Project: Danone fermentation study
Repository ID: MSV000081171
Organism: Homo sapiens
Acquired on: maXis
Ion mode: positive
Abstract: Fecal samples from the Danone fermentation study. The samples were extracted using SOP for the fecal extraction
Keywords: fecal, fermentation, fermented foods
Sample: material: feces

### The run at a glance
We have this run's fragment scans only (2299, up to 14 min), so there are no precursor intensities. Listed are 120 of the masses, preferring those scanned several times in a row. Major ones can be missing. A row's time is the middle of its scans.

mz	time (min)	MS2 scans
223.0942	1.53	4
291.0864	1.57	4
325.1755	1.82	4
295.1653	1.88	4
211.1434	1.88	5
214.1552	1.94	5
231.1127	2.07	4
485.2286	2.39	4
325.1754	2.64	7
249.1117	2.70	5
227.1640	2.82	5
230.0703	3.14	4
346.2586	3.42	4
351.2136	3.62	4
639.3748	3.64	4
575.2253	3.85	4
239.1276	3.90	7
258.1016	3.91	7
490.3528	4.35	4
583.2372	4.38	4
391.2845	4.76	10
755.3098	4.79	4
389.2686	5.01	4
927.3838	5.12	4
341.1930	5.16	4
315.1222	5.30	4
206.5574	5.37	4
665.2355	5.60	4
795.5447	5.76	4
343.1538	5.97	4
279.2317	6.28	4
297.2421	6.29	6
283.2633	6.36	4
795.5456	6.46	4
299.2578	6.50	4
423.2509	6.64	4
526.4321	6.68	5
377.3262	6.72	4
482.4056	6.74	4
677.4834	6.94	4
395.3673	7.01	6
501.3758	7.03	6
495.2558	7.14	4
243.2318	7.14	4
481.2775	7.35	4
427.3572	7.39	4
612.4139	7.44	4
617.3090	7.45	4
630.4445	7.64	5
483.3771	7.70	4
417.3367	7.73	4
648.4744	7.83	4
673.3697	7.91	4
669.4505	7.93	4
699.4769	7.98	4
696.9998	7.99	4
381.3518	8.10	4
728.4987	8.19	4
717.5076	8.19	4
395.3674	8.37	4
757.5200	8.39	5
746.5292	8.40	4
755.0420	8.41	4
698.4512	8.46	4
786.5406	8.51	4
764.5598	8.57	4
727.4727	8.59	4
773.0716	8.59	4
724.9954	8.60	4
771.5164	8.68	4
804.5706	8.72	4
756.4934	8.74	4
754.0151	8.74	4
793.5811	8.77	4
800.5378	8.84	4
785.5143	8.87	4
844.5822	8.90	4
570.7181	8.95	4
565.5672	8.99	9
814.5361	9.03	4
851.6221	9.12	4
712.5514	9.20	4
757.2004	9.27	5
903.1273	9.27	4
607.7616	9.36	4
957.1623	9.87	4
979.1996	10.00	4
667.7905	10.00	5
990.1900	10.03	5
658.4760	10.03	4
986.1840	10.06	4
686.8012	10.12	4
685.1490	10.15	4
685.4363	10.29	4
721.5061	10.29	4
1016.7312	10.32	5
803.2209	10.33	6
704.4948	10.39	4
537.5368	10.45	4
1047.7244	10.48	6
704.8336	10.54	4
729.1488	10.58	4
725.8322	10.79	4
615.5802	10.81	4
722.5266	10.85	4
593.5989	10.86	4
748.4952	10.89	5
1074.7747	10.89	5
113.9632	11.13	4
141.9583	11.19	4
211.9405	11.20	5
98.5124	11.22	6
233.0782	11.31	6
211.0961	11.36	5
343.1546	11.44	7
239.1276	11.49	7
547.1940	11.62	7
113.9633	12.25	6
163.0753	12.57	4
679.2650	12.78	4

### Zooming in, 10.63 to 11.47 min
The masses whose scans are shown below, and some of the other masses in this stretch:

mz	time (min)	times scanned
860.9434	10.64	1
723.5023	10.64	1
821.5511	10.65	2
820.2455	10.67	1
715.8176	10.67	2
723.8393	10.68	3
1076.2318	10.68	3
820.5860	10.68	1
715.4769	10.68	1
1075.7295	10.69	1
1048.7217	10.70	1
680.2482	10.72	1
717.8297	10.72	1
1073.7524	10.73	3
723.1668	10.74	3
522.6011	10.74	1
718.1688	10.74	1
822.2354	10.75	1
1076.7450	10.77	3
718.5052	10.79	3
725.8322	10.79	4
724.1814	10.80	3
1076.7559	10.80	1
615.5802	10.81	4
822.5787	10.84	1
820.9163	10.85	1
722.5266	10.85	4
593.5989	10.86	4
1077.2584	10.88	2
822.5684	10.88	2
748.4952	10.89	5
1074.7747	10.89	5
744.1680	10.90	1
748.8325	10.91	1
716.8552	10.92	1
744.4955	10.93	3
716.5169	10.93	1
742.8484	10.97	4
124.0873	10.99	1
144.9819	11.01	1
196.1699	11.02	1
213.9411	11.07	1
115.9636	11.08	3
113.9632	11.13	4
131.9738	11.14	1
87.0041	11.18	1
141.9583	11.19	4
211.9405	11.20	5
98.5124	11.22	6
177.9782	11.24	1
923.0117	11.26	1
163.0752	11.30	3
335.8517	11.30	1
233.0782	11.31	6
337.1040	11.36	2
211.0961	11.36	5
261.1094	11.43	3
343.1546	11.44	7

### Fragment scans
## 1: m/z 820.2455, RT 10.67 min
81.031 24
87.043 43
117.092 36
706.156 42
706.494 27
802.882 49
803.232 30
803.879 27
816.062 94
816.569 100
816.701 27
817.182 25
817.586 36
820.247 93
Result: Best ion formula, uncertain: C34H46NO22+. This scan alone may not settle the call. Much of the strong signal is not assigned to this ion.

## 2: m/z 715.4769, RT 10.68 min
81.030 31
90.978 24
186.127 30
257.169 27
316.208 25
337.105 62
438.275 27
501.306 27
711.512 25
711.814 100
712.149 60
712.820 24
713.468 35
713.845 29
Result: No confident formula. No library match.

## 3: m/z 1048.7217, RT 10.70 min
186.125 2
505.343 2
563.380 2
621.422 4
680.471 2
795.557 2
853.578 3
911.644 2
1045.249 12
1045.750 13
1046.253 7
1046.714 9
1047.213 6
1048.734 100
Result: No confident formula. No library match.

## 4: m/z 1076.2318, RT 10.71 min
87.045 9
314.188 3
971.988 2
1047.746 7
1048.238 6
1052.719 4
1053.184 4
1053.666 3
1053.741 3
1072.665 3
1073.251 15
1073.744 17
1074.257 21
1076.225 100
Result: Losses from the precursor: CO to 1048.238. Fragments with one fitting formula: 87.045 C4H7O2+. No confident formula. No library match.

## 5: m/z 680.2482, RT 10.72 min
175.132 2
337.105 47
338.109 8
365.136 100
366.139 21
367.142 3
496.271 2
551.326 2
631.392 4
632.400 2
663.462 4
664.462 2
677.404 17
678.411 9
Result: Best ion formula, uncertain: C35H35N8O5S+. What was isolated is the M+1 isotope of that ion.

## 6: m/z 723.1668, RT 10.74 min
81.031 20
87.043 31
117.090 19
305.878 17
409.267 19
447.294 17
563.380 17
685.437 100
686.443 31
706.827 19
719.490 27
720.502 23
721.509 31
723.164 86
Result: Fragments with one fitting formula: 87.043 C4H7O2+. No confident formula. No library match.

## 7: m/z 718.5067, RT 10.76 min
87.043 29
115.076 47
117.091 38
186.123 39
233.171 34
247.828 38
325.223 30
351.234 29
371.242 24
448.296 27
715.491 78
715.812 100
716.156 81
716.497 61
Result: Fragments with one fitting formula: 117.091 C6H13O2+, 115.076 C6H11O2+, 87.043 C4H7O2+. No confident formula. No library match.

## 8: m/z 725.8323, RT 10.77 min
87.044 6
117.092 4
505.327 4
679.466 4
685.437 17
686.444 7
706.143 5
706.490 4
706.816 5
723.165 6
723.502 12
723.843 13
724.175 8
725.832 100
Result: Fragments with one fitting formula: 87.044 C4H7O2+. No confident formula. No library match.

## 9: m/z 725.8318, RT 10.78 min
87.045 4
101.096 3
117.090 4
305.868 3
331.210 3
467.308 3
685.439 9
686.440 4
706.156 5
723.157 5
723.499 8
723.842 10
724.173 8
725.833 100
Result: Fragments with one fitting formula: 87.045 C4H7O2+. No confident formula. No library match.

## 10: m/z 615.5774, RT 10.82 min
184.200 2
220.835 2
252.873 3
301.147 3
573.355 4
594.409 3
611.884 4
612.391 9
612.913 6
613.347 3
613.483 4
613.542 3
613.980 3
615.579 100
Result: Best ion formula, uncertain: C38H76N2NaO2+. This ion alone may not settle the call.

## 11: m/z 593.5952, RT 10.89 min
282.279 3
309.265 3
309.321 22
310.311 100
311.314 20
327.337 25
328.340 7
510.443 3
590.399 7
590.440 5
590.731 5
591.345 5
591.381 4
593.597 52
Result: Tentatively CCCCCCCCCCCCCCCCCC(=O)NCCNC(=O)CCCCCCCCCCCCCCCCC or a related isomer (C38H76N2O2, [M+H]+). This scan alone may not settle the call.
Peak formulas, by exact mass: 310.311: C20H40NO+; 327.337: C20H43N2O+; 593.597: precursor

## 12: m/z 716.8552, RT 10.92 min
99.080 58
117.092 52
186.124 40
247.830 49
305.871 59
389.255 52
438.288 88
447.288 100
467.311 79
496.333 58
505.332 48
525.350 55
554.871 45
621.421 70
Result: Fragments with one fitting formula: 117.092 C6H13O2+. No confident formula. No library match.

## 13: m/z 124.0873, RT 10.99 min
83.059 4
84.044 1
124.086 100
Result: Best ion formula, uncertain: C6H10N3+. This scan alone may not settle the call.

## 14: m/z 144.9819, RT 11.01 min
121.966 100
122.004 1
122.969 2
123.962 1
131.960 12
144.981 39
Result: Reads as inorganic or metal-containing ion.

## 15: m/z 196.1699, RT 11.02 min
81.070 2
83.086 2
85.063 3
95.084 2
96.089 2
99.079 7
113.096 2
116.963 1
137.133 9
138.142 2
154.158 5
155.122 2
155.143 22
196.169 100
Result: Best ion formula, uncertain: C12H22NO+.
Peak formulas, by exact mass: 81.070: C6H9+; 83.086: C6H11+; 113.096: C7H13O+; 137.133: C10H17+; 154.158: C10H20N+; 155.143: C10H19O+; 196.169: precursor

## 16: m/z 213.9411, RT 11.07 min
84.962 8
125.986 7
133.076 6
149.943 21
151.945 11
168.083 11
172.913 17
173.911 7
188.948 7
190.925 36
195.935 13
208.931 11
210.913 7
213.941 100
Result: Reads as inorganic or metal-containing ion.

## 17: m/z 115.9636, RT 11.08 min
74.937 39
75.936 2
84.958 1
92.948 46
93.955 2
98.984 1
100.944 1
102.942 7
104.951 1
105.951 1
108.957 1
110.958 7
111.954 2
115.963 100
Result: Reads as inorganic or metal-containing ion.

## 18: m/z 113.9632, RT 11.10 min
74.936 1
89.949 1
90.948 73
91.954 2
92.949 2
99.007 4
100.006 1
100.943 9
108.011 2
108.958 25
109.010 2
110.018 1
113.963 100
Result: Reads as inorganic or metal-containing ion.

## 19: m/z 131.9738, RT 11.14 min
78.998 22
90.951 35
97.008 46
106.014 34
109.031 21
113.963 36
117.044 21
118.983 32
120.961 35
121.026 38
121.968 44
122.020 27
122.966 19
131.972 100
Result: Reads as inorganic or metal-containing ion. This scan alone may not settle the call.

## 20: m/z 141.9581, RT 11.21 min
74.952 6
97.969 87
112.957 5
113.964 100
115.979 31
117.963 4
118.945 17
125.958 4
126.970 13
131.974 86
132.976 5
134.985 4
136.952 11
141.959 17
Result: Reads as inorganic or metal-containing ion.

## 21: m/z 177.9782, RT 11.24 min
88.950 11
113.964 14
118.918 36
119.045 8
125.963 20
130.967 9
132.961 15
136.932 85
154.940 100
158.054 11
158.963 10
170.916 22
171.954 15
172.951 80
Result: Reads as inorganic or metal-containing ion.

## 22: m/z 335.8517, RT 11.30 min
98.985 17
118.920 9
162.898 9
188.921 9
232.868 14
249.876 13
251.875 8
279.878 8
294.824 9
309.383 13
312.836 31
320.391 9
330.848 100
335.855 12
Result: Reads as inorganic or metal-containing ion.

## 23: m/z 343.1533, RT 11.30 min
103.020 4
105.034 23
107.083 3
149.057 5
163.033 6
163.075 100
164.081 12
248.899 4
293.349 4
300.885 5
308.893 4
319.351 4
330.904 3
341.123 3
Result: Likely Di(propylene glycol) dibenzoate, CC(COCC(C)OC(=O)c1ccccc1)OC(=O)c1ccccc1 or a close isomer (C20H22O5, [M+H]+). This scan alone may not settle the call.
Peak formulas, by exact mass: 105.034: C7H5O+; 163.075: C10H11O2+
Possible structures for C20H22O5 [M+H]+ (probability): Di(propylene glycol) dibenzoate, CC(COCC(C)OC(=O)c1ccccc1)OC(=O)c1ccccc1, p=0.47; 2-(2-benzoyloxypropoxy)propyl benzoate, CC(COC(=O)c1ccccc1)OCC(C)OC(=O)c1ccccc1, p=0.07; 3-(3-benzoyloxypropoxy)propyl benzoate, O=C(OCCCOCCCOC(=O)c1ccccc1)c1ccccc1, p=0.05; not listed, p=0.41

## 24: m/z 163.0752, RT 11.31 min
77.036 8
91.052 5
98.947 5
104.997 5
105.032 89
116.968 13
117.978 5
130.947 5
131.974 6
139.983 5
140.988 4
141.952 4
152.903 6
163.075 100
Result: C10H11O2+; most likely C10H10O2 as [M+H]+. No structure assigned. Much of the strong signal is not assigned to this ion.

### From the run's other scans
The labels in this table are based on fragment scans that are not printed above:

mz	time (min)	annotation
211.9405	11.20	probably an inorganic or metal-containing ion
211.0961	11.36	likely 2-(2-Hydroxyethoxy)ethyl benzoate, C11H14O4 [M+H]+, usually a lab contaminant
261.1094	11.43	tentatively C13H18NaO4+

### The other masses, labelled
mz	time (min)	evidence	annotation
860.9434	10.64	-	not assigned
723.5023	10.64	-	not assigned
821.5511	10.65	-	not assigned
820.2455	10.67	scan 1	tentatively C34H46NO22+ (the spectrum may be mixed)
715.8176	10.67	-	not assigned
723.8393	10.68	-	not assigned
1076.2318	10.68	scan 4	not assigned
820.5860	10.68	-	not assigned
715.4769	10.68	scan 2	not assigned
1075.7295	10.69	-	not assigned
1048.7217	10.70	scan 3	not assigned
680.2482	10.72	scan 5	perhaps an isotope peak of C35H35N8O5S+
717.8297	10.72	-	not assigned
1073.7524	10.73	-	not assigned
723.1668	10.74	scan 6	not assigned
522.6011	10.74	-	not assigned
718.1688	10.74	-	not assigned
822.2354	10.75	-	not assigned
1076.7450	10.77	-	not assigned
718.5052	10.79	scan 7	not assigned
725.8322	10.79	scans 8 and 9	not assigned
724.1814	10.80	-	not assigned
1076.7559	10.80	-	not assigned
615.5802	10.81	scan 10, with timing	probably [M+Na]+ of the molecule that gives 593.5989 (C38H76N2O2), usually a lab contaminant
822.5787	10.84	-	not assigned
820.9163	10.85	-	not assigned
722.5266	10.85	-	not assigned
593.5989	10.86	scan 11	tentatively CCCCCCCCCCCCCCCCCC(=O)NCCNC(=O)CCCCCCCCCCCCCCCCC or an isomer, C38H76N2O2 [M+H]+, usually a lab contaminant
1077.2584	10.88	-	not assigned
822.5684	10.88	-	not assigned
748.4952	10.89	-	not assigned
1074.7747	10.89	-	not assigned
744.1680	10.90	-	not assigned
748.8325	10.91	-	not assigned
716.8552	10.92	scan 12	not assigned
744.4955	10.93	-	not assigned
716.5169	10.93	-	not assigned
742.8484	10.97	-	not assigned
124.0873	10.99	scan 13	tentatively C6H10N3+
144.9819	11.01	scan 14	probably an inorganic or metal-containing ion
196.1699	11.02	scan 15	tentatively C12H22NO+
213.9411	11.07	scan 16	probably an inorganic or metal-containing ion
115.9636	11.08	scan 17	probably an inorganic or metal-containing ion
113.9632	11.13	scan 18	probably an inorganic or metal-containing ion
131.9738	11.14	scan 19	probably an inorganic or metal-containing ion
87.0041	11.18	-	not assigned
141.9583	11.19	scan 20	probably an inorganic or metal-containing ion
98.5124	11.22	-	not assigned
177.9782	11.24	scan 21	probably an inorganic or metal-containing ion
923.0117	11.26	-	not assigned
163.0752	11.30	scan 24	probably C10H10O2 [M+H]+ (the spectrum may be mixed)
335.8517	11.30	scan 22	probably an inorganic or metal-containing ion
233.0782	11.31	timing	probably [M+Na]+ of the molecule that gives 211.0961 (likely 2-(2-Hydroxyethoxy)ethyl benzoate), usually a lab contaminant
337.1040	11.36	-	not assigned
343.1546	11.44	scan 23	likely Di(propylene glycol) dibenzoate or an isomer, C20H22O5 [M+H]+, usually a lab contaminant

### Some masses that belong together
- At 10.86 min, 2 masses probably come from one molecule, tentatively CCCCCCCCCCCCCCCCCC(=O)NCCNC(=O)CCCCCCCCCCCCCCCCC or an isomer (C38H76N2O2), usually a lab contaminant: 593.5989 [M+H]+ and 615.5802 [M+Na]+.
- At 11.36 min, 2 masses probably come from one molecule, likely 2-(2-Hydroxyethoxy)ethyl benzoate (C11H14O4), usually a lab contaminant: 211.0961 [M+H]+ and 233.0782 [M+Na]+.